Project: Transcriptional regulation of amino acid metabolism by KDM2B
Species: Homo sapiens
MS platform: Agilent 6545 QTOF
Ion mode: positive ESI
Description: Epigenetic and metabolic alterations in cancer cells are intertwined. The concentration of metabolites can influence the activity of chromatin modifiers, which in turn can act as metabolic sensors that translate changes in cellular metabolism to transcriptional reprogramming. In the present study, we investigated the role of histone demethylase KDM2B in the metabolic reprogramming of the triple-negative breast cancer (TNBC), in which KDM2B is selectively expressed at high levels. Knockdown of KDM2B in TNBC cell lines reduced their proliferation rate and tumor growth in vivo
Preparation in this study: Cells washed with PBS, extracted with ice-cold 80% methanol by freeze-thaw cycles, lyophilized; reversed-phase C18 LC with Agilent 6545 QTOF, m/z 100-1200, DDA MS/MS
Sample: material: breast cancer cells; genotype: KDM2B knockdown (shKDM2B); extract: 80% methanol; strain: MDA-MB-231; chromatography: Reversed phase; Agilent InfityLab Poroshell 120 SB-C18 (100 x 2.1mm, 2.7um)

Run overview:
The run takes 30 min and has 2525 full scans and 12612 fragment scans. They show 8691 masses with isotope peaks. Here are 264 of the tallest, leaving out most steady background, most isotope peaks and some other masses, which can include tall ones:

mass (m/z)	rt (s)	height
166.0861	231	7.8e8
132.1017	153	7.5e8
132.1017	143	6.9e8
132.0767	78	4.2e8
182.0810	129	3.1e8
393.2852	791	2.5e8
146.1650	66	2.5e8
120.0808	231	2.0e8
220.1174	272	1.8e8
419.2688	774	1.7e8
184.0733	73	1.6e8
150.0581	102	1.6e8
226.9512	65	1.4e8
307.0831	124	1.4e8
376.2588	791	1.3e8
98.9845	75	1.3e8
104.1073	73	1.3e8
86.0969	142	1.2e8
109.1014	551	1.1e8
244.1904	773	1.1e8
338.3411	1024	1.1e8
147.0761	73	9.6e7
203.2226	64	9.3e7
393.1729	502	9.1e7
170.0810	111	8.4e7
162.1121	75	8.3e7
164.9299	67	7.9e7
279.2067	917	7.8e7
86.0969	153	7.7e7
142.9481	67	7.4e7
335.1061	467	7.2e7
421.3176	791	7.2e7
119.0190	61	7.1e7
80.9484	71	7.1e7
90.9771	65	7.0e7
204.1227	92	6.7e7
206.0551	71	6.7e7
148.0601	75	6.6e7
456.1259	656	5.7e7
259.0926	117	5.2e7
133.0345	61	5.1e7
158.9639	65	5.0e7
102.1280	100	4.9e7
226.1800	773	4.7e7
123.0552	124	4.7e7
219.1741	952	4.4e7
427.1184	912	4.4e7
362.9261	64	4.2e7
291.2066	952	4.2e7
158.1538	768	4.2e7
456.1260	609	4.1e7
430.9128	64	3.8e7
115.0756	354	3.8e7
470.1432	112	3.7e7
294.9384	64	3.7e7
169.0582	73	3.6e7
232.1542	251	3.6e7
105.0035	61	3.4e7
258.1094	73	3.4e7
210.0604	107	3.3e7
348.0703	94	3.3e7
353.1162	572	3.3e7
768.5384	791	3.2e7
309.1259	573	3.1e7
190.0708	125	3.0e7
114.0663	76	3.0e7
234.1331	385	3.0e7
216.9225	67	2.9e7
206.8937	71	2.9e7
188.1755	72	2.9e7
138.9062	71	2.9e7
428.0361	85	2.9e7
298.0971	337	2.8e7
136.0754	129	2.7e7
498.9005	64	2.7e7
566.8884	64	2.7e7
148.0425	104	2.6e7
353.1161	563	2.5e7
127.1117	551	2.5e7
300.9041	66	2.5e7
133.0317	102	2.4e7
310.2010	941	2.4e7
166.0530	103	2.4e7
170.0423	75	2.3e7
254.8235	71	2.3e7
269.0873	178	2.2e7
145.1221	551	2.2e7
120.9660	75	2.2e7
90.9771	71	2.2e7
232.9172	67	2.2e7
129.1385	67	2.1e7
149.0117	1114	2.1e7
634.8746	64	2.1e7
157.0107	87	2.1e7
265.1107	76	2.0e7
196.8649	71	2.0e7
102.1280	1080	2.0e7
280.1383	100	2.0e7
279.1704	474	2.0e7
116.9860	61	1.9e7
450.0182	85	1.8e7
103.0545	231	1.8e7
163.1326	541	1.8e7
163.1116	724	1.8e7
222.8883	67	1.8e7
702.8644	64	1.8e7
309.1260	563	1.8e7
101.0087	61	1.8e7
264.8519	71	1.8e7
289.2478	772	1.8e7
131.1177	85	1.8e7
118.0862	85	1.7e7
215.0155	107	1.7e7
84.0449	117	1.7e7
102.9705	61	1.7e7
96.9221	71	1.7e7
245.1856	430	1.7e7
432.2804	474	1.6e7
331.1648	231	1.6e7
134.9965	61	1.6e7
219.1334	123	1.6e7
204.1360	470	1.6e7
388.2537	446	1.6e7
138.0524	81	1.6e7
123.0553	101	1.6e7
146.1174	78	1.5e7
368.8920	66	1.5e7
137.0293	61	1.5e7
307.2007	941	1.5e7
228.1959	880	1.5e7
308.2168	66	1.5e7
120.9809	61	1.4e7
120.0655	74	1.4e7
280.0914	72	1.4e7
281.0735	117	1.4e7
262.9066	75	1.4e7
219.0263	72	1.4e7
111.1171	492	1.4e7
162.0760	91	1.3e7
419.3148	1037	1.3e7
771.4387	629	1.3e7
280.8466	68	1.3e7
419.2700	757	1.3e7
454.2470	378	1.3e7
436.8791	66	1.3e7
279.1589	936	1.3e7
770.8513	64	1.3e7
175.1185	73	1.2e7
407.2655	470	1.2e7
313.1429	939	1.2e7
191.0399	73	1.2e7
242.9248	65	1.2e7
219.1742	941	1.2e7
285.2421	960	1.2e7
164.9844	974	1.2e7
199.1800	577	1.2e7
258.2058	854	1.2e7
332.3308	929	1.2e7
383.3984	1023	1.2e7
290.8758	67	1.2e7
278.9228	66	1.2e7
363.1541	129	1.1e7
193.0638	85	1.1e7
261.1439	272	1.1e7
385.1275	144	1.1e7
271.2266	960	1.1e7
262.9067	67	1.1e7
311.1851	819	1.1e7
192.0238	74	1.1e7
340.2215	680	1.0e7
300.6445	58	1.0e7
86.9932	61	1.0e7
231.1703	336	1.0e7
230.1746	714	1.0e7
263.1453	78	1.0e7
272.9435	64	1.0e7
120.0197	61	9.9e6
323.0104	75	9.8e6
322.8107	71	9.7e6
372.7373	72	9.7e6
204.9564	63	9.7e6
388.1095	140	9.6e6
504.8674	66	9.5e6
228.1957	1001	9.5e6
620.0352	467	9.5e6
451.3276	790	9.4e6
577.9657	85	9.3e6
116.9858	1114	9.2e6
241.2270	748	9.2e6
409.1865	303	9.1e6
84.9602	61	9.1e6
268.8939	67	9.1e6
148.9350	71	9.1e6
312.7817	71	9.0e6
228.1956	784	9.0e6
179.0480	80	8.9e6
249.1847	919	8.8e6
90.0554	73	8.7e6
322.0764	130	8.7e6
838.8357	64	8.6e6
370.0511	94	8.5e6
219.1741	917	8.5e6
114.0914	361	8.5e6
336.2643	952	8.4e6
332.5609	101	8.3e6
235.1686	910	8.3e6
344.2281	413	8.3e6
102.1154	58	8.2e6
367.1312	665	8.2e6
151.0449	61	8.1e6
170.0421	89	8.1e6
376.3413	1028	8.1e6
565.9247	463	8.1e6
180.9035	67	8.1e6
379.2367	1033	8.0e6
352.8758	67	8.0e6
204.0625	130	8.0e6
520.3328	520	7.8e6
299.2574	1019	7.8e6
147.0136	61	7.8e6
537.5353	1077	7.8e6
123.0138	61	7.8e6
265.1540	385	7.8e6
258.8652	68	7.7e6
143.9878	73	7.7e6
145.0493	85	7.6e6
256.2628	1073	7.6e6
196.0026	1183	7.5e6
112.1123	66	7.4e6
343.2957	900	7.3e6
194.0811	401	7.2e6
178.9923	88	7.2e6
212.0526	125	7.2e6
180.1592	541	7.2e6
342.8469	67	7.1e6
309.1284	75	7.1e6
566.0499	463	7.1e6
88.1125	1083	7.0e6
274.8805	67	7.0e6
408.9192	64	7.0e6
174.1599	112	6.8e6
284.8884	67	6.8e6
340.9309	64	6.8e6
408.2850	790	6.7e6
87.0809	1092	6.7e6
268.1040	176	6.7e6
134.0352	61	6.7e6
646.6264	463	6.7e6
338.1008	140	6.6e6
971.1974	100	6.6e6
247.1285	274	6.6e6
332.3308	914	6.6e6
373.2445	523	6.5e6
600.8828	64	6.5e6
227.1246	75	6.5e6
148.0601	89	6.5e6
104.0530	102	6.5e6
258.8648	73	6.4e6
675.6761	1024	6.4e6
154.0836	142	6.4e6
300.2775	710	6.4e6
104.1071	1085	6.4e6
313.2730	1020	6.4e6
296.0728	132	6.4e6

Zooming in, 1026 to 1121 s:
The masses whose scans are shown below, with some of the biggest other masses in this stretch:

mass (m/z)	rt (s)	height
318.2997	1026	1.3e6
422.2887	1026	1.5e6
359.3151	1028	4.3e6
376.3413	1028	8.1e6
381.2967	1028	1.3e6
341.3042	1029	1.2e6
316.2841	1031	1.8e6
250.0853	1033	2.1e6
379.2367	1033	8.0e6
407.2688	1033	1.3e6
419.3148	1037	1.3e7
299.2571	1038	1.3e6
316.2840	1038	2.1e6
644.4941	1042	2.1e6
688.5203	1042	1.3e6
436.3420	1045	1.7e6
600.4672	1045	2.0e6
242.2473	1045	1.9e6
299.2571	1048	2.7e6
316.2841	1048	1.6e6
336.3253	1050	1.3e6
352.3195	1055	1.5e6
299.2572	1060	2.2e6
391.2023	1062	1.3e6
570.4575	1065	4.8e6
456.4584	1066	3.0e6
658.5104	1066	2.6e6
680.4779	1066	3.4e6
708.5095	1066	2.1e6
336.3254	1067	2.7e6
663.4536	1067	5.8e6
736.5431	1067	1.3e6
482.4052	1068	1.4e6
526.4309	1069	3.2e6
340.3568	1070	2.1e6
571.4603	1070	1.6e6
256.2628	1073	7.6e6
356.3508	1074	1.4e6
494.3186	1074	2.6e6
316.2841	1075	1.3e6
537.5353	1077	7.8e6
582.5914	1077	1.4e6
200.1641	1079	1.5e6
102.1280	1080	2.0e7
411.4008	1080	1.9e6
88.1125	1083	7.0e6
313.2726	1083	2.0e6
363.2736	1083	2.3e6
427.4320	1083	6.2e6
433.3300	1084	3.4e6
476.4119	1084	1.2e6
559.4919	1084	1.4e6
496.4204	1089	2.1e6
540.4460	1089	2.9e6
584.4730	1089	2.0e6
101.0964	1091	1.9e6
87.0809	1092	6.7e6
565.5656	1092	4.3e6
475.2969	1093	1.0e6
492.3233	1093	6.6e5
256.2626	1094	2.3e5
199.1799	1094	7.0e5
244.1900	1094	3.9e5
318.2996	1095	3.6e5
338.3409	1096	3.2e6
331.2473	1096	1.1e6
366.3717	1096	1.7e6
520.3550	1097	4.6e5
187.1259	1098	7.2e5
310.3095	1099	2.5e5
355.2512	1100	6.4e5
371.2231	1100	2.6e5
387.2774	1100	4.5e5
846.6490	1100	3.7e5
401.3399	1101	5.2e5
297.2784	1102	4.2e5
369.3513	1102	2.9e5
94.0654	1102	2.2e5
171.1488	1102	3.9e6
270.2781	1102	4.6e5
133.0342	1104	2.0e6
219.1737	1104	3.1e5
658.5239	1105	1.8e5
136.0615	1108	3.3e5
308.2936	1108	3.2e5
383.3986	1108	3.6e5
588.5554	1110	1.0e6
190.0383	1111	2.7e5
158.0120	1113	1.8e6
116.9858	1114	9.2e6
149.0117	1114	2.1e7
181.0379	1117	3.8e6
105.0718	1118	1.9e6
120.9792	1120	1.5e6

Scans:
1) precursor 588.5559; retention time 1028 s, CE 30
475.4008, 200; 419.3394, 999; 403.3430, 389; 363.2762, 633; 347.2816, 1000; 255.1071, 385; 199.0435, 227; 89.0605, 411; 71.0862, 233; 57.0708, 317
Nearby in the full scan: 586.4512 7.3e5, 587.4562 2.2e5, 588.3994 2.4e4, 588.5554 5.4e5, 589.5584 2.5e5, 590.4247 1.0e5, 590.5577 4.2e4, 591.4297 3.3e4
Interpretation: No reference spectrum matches. Formula: undetermined. Small ions: 89.0605 C4H9O2+, 71.0862 C5H11+.

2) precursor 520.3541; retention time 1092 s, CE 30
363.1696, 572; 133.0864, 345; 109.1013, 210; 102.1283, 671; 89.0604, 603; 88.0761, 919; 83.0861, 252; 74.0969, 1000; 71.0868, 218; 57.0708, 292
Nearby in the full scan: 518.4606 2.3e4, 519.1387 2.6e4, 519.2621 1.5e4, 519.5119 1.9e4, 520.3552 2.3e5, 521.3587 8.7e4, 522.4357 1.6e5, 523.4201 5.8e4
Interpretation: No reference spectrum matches. Formula: undetermined. Small ions: 133.0864 C6H13O3+, 109.1013 C8H13+, 102.1283 C6H16N+, 89.0604 C4H9O2+, 88.0761 C4H10NO+, 83.0861 C6H11+, 74.0969 C4H12N+.

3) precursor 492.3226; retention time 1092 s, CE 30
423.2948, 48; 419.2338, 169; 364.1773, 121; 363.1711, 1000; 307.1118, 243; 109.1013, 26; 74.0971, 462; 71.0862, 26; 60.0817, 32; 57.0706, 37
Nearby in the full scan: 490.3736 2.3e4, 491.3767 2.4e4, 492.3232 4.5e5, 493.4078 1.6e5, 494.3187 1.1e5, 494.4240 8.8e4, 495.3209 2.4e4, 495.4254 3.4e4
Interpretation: Tentative composition C28H47NO4P+.

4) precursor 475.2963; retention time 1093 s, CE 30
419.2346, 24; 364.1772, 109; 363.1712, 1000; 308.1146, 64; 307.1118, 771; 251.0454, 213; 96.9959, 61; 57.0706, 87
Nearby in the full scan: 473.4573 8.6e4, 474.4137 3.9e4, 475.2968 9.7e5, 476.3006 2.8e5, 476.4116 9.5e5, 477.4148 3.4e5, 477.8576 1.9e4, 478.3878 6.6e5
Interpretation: Tentative composition C28H44O4P+. The call may need more than this one scan.

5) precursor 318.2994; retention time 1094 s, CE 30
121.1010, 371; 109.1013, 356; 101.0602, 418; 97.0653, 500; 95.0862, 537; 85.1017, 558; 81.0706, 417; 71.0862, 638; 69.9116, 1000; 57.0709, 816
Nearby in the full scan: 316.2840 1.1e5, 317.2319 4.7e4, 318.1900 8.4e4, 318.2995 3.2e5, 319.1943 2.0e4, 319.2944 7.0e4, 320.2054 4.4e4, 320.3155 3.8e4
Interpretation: Ion C18H40NO3+, likely [M+NH4]+ of C18H36O3; structure open. A better scan would help confirm this. Estimated probability 0.89.
Annotated peaks:
  m/z 57.0709 C4H9+
  m/z 71.0862 C5H11+
  m/z 81.0706 C6H9+
  m/z 85.1017 C6H13+
  m/z 95.0862 C7H11+
  m/z 97.0653 C6H9O+
  m/z 101.0602 C5H9O2+
  m/z 109.1013 C8H13+
  m/z 121.1010 C9H13+

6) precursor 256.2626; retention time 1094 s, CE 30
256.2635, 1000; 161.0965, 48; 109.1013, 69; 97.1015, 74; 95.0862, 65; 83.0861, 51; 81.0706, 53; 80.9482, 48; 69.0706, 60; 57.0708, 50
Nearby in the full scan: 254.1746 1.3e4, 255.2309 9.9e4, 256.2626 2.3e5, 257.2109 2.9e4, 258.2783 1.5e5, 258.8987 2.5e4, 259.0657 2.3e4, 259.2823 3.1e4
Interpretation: Ion C16H34NO+, likely [M+H]+ of C16H33NO; structure open. Estimated probability 0.72.
Annotated peaks:
  m/z 57.0708 C4H9+
  m/z 69.0706 C5H9+
  m/z 81.0706 C6H9+
  m/z 83.0861 C6H11+
  m/z 95.0862 C7H11+
  m/z 97.1015 C7H13+
  m/z 109.1013 C8H13+
  m/z 256.2635 precursor

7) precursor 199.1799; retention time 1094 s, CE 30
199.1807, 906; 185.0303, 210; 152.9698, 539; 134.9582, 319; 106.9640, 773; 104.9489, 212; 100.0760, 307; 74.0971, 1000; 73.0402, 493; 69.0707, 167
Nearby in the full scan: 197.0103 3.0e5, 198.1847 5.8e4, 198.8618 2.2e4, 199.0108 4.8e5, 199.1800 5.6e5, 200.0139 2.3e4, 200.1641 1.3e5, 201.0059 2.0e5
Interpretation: Ion C11H23N2O+, likely [M+H]+ of C11H22N2O; structure open. Estimated probability 0.87.
Annotated peaks:
  m/z 69.0707 C5H9+
  m/z 73.0402 C2H5N2O+
  m/z 74.0971 C4H12N+
  m/z 100.0760 C5H10NO+
  m/z 199.1807 precursor
Candidates for C11H22N2O [M+H]+, with the chance of each:
  3-cyclohexyl-1,1-diethylurea, CCN(CC)C(=O)NC1CCCCC1, p=10%
  something else, p=90%

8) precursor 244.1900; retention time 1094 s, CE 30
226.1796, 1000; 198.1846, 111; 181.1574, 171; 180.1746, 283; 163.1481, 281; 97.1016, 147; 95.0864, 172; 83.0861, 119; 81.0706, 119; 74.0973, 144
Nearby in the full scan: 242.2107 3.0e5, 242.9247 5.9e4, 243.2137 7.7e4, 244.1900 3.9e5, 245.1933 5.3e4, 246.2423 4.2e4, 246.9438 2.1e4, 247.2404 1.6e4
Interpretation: Ion C13H26NO3+, likely [M+H]+ of C13H25NO3; structure open.

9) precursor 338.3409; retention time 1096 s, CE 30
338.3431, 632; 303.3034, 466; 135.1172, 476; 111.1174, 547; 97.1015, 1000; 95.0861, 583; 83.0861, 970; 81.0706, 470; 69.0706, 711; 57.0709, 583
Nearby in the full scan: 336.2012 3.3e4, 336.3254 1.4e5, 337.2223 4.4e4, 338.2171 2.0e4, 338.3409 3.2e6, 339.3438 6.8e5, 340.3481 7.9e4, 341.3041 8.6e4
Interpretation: Ion C22H44NO+, likely [M+H]+ of C22H43NO; structure open. Estimated probability 0.95.
Annotated peaks:
  m/z 57.0709 C4H9+
  m/z 69.0706 C5H9+
  m/z 81.0706 C6H9+
  m/z 83.0861 C6H11+
  m/z 95.0861 C7H11+
  m/z 97.1015 C7H13+
  m/z 111.1174 C8H15+
  m/z 135.1172 C10H15+
  m/z 338.3431 precursor

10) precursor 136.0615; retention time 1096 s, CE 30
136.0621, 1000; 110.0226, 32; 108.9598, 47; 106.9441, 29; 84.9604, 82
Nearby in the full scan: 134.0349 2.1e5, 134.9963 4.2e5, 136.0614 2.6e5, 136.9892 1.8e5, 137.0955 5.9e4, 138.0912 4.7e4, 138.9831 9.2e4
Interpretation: Tentative composition C5H6N5+.

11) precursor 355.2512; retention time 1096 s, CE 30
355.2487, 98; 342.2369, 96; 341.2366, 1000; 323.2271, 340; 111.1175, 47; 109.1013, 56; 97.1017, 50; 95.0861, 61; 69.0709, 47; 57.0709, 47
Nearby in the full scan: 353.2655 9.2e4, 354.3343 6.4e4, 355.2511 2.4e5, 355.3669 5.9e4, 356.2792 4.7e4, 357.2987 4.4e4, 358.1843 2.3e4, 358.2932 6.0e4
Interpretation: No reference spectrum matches. Formula: undetermined. Precursor loses CH4O to 323.2271. Small ions: 109.1013 C8H13+, 95.0861 C7H11+.

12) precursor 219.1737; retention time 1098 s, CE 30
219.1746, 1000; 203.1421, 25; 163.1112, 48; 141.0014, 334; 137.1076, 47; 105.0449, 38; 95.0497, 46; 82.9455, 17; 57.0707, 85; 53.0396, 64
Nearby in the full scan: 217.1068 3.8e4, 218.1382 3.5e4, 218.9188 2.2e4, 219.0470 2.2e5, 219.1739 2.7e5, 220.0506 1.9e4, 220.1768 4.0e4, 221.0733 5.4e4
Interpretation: Tentative composition C15H23O+.

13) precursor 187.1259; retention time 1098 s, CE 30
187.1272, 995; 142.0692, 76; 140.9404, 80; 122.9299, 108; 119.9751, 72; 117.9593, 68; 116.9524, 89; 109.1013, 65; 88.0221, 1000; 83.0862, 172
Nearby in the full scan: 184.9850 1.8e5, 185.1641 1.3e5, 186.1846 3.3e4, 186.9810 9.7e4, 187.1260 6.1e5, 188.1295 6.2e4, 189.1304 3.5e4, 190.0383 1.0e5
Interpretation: [M+H]+ of C9H18N2S; best candidate, uncertain: 3-cyclohexyl-1,1-dimethylthiourea, CN(C)C(=S)NC1CCCCC1. Estimated probability 0.62.
Annotated peaks:
  m/z 83.0862 C6H11+
  m/z 88.0221 C3H6NS+
  m/z 109.1013 C8H13+
  m/z 142.0692 C7H12NS+
  m/z 187.1272 precursor
Candidates for C9H18N2S [M+H]+, with the chance of each:
  3-cyclohexyl-1,1-dimethylthiourea, CN(C)C(=S)NC1CCCCC1, p=62%
  something else, p=38%

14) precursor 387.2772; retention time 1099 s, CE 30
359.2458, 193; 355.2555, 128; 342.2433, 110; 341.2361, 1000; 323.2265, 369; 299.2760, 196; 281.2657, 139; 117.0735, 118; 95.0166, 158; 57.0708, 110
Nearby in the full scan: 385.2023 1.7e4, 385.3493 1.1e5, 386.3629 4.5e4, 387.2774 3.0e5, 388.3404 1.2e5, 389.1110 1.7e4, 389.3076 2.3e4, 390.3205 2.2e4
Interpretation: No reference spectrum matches. Formula: undetermined.

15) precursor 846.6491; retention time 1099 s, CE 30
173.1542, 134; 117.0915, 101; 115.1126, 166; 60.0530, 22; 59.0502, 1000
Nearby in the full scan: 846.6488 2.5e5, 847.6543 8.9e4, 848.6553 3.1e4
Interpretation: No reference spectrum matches. Formula: undetermined. Small ions: 173.1542 C10H21O2+, 117.0915 C6H13O2+, 115.1126 C7H15O+.

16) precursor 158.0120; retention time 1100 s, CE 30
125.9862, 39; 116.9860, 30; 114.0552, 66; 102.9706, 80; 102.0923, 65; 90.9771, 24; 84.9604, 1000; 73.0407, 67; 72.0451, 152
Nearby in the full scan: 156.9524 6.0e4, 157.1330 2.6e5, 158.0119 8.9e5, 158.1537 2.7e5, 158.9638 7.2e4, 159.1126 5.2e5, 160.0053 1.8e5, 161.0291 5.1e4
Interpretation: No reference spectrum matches. Formula: undetermined.

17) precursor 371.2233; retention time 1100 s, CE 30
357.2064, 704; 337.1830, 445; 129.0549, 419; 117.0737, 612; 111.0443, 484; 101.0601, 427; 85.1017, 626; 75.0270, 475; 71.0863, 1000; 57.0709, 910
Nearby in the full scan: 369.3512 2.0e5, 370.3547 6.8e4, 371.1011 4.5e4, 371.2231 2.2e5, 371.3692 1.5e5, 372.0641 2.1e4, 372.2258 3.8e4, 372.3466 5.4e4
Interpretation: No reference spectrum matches. Formula: undetermined. Small ions: 129.0549 C6H9O3+, 111.0443 C6H7O2+, 101.0601 C5H9O2+, 85.1017 C6H13+, 71.0863 C5H11+.

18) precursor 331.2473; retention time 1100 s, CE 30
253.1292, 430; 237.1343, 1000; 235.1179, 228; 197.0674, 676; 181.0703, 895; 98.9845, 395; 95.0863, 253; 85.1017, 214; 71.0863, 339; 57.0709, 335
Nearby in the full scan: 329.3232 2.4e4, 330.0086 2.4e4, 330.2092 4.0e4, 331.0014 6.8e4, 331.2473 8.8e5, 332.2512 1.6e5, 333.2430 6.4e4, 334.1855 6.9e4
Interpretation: Tentative composition C18H35O5+. The call may need more than this one scan. Much of the strong signal is not assigned to this ion.

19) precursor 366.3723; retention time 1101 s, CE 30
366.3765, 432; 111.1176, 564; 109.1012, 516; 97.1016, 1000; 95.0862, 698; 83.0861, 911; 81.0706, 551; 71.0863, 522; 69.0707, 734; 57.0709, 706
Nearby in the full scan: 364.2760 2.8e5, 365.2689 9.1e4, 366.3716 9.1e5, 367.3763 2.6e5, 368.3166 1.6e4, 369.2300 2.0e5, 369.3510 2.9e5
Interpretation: Ion C24H48NO+, likely [M+H]+ of C24H47NO; structure open. Estimated probability 0.95.
Annotated peaks:
  m/z 57.0709 C4H9+
  m/z 69.0707 C5H9+
  m/z 71.0863 C5H11+
  m/z 81.0706 C6H9+
  m/z 83.0861 C6H11+
  m/z 95.0862 C7H11+
  m/z 97.1016 C7H13+
  m/z 109.1012 C8H13+
  m/z 111.1176 C8H15+
  m/z 366.3765 precursor

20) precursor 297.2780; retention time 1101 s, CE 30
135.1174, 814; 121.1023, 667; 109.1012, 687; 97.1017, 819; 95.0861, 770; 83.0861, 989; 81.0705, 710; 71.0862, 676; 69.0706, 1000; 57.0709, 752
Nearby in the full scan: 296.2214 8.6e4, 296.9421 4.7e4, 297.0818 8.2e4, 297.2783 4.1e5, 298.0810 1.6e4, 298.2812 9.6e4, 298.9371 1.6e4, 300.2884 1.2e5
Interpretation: A weak lead: FA 18:1 methyl ester, C19H36O2, [M+H]+. Estimated probability 0.63.
Annotated peaks:
  m/z 57.0709 C4H9+
  m/z 69.0706 C5H9+
  m/z 71.0862 C5H11+
  m/z 81.0705 C6H9+
  m/z 83.0861 C6H11+
  m/z 95.0861 C7H11+
  m/z 97.1017 C7H13+
  m/z 109.1012 C8H13+
  m/z 121.1023 C9H13+
  m/z 135.1174 C10H15+

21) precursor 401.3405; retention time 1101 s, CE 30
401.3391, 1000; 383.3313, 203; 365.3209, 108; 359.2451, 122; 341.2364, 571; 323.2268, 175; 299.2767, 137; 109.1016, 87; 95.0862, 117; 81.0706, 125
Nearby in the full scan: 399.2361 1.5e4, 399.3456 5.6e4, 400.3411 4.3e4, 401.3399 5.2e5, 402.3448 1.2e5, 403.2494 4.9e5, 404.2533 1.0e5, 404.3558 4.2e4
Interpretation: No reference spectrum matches. Formula: undetermined. Precursor loses H2O to 383.3313, 2 H2O to 365.3209. Small ions: 109.1016 C8H13+, 95.0862 C7H11+, 81.0706 C6H9+.

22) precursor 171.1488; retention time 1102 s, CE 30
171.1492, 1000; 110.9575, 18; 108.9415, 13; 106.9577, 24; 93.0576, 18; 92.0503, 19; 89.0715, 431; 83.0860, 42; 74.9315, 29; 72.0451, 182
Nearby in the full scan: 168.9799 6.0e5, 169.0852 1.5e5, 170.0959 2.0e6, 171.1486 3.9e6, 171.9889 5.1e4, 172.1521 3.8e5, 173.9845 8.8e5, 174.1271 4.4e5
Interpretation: [M+H]+ of C9H18N2O; best candidate, uncertain: 3-Cyclohexyl-1,1-dimethylurea, CN(C)C(=O)NC1CCCCC1. Estimated probability 0.65.
Annotated peaks:
  m/z 72.0451 C3H6NO+
  m/z 83.0860 C6H11+
  m/z 89.0715 C3H9N2O+
  m/z 92.0503 C6H6N+
  m/z 171.1492 precursor
Candidates for C9H18N2O [M+H]+, with the chance of each:
  3-Cyclohexyl-1,1-dimethylurea, CN(C)C(=O)NC1CCCCC1, p=65%
  something else, p=35%

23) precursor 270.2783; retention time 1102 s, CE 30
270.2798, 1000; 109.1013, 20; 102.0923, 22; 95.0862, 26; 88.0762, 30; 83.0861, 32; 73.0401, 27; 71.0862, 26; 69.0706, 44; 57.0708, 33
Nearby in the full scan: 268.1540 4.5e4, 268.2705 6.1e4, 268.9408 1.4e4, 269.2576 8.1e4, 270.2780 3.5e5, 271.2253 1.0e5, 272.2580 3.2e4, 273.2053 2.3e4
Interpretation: Tentative composition C17H36NO+. Estimated probability 0.81.
Annotated peaks:
  m/z 57.0708 C4H9+
  m/z 69.0706 C5H9+
  m/z 71.0862 C5H11+
  m/z 83.0861 C6H11+
  m/z 88.0762 C4H10NO+
  m/z 95.0862 C7H11+
  m/z 102.0923 C5H12NO+
  m/z 109.1013 C8H13+
  m/z 270.2798 precursor

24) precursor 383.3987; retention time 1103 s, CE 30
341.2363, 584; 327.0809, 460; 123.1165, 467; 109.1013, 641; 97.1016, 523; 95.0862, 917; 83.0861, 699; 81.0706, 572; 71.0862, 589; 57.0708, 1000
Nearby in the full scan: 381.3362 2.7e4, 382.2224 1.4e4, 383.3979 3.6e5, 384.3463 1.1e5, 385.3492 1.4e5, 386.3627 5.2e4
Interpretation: A weak lead: FA 24:1 amide, C24H47NO, [M+NH4]+. Another ion of the same compound would help confirm this. Estimated probability 0.56.
Annotated peaks:
  m/z 57.0708 C4H9+
  m/z 71.0862 C5H11+
  m/z 81.0706 C6H9+
  m/z 83.0861 C6H11+
  m/z 95.0862 C7H11+
  m/z 97.1016 C7H13+
  m/z 109.1013 C8H13+
  m/z 123.1165 C9H15+

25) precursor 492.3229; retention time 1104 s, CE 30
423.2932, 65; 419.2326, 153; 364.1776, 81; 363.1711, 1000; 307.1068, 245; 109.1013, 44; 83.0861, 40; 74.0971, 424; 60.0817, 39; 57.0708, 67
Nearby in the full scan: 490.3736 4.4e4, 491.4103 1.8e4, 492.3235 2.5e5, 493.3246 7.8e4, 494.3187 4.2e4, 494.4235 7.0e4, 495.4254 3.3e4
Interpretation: Tentative composition C28H47NO4P+.

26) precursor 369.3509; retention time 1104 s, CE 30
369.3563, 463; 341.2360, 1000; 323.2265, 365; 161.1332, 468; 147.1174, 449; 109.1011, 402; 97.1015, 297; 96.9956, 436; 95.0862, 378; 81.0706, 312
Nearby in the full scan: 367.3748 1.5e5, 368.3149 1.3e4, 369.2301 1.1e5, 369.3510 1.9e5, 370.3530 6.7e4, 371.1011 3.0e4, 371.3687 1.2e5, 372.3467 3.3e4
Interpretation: Tentative composition C27H45+. Estimated probability 0.87. Class: Steroids and steroid derivatives.
Annotated peaks:
  m/z 81.0706 C6H9+
  m/z 95.0862 C7H11+
  m/z 97.1015 C7H13+
  m/z 109.1011 C8H13+
  m/z 147.1174 C11H15+
  m/z 161.1332 C12H17+
  m/z 369.3563 precursor

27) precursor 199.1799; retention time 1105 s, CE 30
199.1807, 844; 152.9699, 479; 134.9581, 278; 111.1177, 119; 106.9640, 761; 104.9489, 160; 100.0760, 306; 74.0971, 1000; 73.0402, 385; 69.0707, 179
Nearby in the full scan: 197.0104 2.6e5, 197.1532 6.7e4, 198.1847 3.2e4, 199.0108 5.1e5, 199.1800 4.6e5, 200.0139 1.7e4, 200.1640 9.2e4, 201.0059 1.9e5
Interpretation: Ion C11H23N2O+, likely [M+H]+ of C11H22N2O; structure open. Estimated probability 0.88. The spectrum may be mixed.
Annotated peaks:
  m/z 69.0707 C5H9+
  m/z 73.0402 C2H5N2O+
  m/z 74.0971 C4H12N+
  m/z 100.0760 C5H10NO+
  m/z 111.1177 C8H15+
  m/z 199.1807 precursor
Candidates for C11H22N2O [M+H]+, with the chance of each:
  3-cyclohexyl-1,1-diethylurea, CCN(CC)C(=O)NC1CCCCC1, p=10%
  something else, p=90%

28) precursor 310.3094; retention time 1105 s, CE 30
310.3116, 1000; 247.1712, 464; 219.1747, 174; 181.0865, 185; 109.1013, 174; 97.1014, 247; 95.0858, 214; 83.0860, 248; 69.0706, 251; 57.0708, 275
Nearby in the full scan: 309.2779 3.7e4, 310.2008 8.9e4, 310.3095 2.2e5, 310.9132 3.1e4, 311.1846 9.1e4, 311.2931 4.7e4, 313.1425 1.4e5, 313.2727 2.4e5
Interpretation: Composition C20H40NO+; not identified further. Possibly formed in the source. Estimated probability 0.94.
Annotated peaks:
  m/z 57.0708 C4H9+
  m/z 69.0706 C5H9+
  m/z 83.0860 C6H11+
  m/z 95.0858 C7H11+
  m/z 97.1014 C7H13+
  m/z 109.1013 C8H13+
  m/z 310.3116 precursor

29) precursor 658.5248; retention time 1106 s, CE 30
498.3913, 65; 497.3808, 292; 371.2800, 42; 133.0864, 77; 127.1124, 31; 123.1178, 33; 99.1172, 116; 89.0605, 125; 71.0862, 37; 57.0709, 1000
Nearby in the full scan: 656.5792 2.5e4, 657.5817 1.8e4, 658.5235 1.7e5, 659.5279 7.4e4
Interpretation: [M+NH4]+ of C37H68O8; a weak lead is CCCCC(CC)C(=O)OCC(COC(=O)C(CC)CCCC)(COC(=O)C(CC)CCCC)COC(=O)C(CC)CCCC or something close to it. Estimated probability 0.51. Class: Carboxylic acids and derivatives.
Annotated peaks:
  m/z 57.0709 C4H9+
  m/z 99.1172 C7H15+
  m/z 371.2800 C21H39O5+
Candidates for C37H68O8 [M+NH4]+, with the chance of each:
  CCCCC(CC)C(=O)OCC(COC(=O)C(CC)CCCC)(COC(=O)C(CC)CCCC)COC(=O)C(CC)CCCC, p=43%
  CCCC(CCC)C(=O)OCC(COC(=O)C(CCC)CCC)(COC(=O)C(CCC)CCC)COC(=O)C(CCC)CCC, p=13%
  CC(C)C(C(=O)OCC(COC(=O)C(C(C)C)C(C)C)(COC(=O)C(C(C)C)C(C)C)COC(=O)C(C(C)C)C(C)C)C(C)C, p=5%
  [3-octanoyloxy-2,2-bis(octanoyloxymethyl)propyl] octanoate, CCCCCCCC(=O)OCC(COC(=O)CCCCCCC)(COC(=O)CCCCCCC)COC(=O)CCCCCCC, p=4%
  something else, p=35%

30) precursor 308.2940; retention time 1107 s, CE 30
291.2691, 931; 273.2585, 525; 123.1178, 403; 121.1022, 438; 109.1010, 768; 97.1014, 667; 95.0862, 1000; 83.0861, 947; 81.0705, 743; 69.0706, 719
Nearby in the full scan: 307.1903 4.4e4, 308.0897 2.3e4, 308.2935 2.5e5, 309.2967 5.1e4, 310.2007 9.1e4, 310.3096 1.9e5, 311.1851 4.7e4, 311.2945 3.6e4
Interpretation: A weak lead: FA 20:2 amide, C20H37NO, [M+H]+. Estimated probability 0.57.
Annotated peaks:
  m/z 69.0706 C5H9+
  m/z 81.0705 C6H9+
  m/z 83.0861 C6H11+
  m/z 95.0862 C7H11+
  m/z 97.1014 C7H13+
  m/z 109.1010 C8H13+
  m/z 121.1022 C9H13+
  m/z 123.1178 C9H15+
  m/z 273.2585 C20H33+
  m/z 291.2691 C20H35O+

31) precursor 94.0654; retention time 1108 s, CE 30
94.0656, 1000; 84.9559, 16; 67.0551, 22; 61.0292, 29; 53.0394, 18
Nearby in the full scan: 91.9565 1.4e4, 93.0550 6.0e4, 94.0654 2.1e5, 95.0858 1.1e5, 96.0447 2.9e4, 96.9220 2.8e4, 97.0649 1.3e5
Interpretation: Tentative composition C6H8N+.

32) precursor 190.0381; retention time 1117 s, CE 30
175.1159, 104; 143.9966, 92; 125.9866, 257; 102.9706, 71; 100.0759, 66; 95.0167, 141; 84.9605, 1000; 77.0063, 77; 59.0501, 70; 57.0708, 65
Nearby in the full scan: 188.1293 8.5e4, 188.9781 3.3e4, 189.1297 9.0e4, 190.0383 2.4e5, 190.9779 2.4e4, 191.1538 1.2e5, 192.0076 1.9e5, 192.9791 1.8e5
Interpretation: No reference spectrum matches. Formula: undetermined.

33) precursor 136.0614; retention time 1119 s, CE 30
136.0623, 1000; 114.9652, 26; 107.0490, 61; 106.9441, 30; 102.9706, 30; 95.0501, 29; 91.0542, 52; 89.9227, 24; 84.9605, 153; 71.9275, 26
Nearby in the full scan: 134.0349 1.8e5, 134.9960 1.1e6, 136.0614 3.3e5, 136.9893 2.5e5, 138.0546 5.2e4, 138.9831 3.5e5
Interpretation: Tentative composition C5H6N5+. A better scan would help confirm this.

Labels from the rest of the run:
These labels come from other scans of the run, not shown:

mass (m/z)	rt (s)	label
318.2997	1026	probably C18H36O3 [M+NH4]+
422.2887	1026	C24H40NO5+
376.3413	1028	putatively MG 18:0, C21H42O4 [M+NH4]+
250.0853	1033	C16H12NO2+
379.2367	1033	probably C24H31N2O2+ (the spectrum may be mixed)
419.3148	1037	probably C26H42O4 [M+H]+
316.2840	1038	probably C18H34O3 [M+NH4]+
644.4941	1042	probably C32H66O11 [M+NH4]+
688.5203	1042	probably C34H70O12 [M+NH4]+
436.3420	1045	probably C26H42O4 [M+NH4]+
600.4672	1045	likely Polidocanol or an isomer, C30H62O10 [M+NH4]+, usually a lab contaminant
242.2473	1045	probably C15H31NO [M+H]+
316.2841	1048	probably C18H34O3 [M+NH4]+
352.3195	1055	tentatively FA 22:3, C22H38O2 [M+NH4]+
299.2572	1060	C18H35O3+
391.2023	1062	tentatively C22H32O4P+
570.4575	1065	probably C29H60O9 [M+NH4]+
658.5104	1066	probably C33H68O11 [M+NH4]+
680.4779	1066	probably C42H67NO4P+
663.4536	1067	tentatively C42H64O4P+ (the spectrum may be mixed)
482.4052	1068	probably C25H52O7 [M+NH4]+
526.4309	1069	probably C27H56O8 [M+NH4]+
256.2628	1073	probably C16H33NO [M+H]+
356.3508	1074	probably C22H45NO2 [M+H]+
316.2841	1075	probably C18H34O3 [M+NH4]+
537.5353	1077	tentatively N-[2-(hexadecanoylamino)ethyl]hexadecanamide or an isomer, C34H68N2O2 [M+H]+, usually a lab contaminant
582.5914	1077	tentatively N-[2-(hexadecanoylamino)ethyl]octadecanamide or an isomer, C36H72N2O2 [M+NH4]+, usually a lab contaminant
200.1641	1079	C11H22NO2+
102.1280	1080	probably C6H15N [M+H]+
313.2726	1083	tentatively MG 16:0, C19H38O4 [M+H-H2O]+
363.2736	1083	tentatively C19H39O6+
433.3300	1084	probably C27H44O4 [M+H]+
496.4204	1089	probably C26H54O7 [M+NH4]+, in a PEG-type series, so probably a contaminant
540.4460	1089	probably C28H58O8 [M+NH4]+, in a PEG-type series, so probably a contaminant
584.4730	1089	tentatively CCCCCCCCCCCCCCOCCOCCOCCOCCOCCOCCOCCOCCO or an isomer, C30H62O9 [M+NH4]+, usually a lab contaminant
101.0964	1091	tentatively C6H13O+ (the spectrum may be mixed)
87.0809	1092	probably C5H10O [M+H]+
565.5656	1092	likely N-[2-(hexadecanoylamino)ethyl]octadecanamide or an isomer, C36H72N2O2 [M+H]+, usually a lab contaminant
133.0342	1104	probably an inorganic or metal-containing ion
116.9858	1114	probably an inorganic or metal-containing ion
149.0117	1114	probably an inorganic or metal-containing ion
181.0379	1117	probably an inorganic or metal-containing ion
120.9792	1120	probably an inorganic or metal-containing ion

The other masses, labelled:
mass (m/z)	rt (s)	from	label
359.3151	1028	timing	probably [M+H]+ of the molecule that gives 376.3413 (putatively MG 18:0)
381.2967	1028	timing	probably [M+Na]+ of the molecule that gives 376.3413 (putatively MG 18:0)
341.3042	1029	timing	probably [M+H-H2O]+ of the molecule that gives 376.3413 (putatively MG 18:0)
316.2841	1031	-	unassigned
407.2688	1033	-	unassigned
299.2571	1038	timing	probably [M+H]+ of the molecule that gives 316.2840 (C18H34O3)
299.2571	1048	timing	probably [M+H]+ of the molecule that gives 316.2841 (C18H34O3)
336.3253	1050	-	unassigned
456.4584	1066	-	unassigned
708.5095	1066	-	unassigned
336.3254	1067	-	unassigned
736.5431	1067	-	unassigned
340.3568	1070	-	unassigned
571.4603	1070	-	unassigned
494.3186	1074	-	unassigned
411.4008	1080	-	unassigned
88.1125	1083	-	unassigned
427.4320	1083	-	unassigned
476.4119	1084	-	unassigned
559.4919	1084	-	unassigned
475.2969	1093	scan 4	tentatively C28H44O4P+
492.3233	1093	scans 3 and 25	tentatively C28H47NO4P+
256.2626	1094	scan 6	probably C16H33NO [M+H]+
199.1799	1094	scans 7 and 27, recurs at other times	probably C11H22N2O [M+H]+ (perhaps background, or a peak's tail)
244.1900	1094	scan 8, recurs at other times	probably C13H25NO3 [M+H]+ (perhaps background, or a peak's tail)
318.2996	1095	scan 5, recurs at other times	probably C18H36O3 [M+NH4]+ (perhaps background, or a peak's tail)
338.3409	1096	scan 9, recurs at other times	probably C22H43NO [M+H]+ (perhaps background, or a peak's tail)
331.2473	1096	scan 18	tentatively C18H35O5+ (the spectrum may be mixed)
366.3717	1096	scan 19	probably C24H47NO [M+H]+
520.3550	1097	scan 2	unassigned
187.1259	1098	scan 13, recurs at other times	tentatively 3-cyclohexyl-1,1-dimethylthiourea, C9H18N2S [M+H]+ (perhaps background, or a peak's tail)
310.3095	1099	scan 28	C20H40NO+
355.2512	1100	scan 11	unassigned
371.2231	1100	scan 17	unassigned
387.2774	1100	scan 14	unassigned
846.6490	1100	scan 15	unassigned
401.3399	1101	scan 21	unassigned
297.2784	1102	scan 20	tentatively FA 18:1 methyl ester, C19H36O2 [M+H]+
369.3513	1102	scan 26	tentatively C27H45+
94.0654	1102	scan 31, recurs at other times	tentatively C6H8N+ (perhaps background, or a peak's tail)
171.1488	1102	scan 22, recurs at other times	tentatively 3-Cyclohexyl-1,1-dimethylurea, C9H18N2O [M+H]+ (perhaps background, or a peak's tail)
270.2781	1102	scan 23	tentatively C17H36NO+
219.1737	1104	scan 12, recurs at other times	tentatively C15H23O+ (perhaps background, or a peak's tail)
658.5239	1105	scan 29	tentatively CCCCC(CC)C(=O)OCC(COC(=O)C(CC)CCCC)(COC(=O)C(CC)CCCC)COC(=O)C(CC)CCCC or an isomer, C37H68O8 [M+NH4]+, usually a lab contaminant
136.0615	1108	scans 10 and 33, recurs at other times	tentatively C5H6N5+ (perhaps background, or a peak's tail)
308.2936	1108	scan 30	tentatively FA 20:2 amide, C20H37NO [M+H]+
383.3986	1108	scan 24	tentatively FA 24:1 amide, C24H47NO [M+NH4]+, usually a lab contaminant
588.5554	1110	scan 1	unassigned
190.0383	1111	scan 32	unassigned
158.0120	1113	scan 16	unassigned
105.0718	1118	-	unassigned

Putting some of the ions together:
- At 1028 s, 4 masses probably come from one molecule, putatively MG 18:0 (C21H42O4): 376.3413 [M+NH4]+, 359.3151 [M+H]+, 381.2967 [M+Na]+ and 341.3042 [M+H-H2O]+.
- At 1038 s, 2 masses probably come from one molecule, C18H34O3: 316.2840 [M+NH4]+ and 299.2571 [M+H]+.
- At 1048 s, 2 masses probably come from one molecule, C18H34O3: 316.2841 [M+NH4]+ and 299.2571 [M+H]+.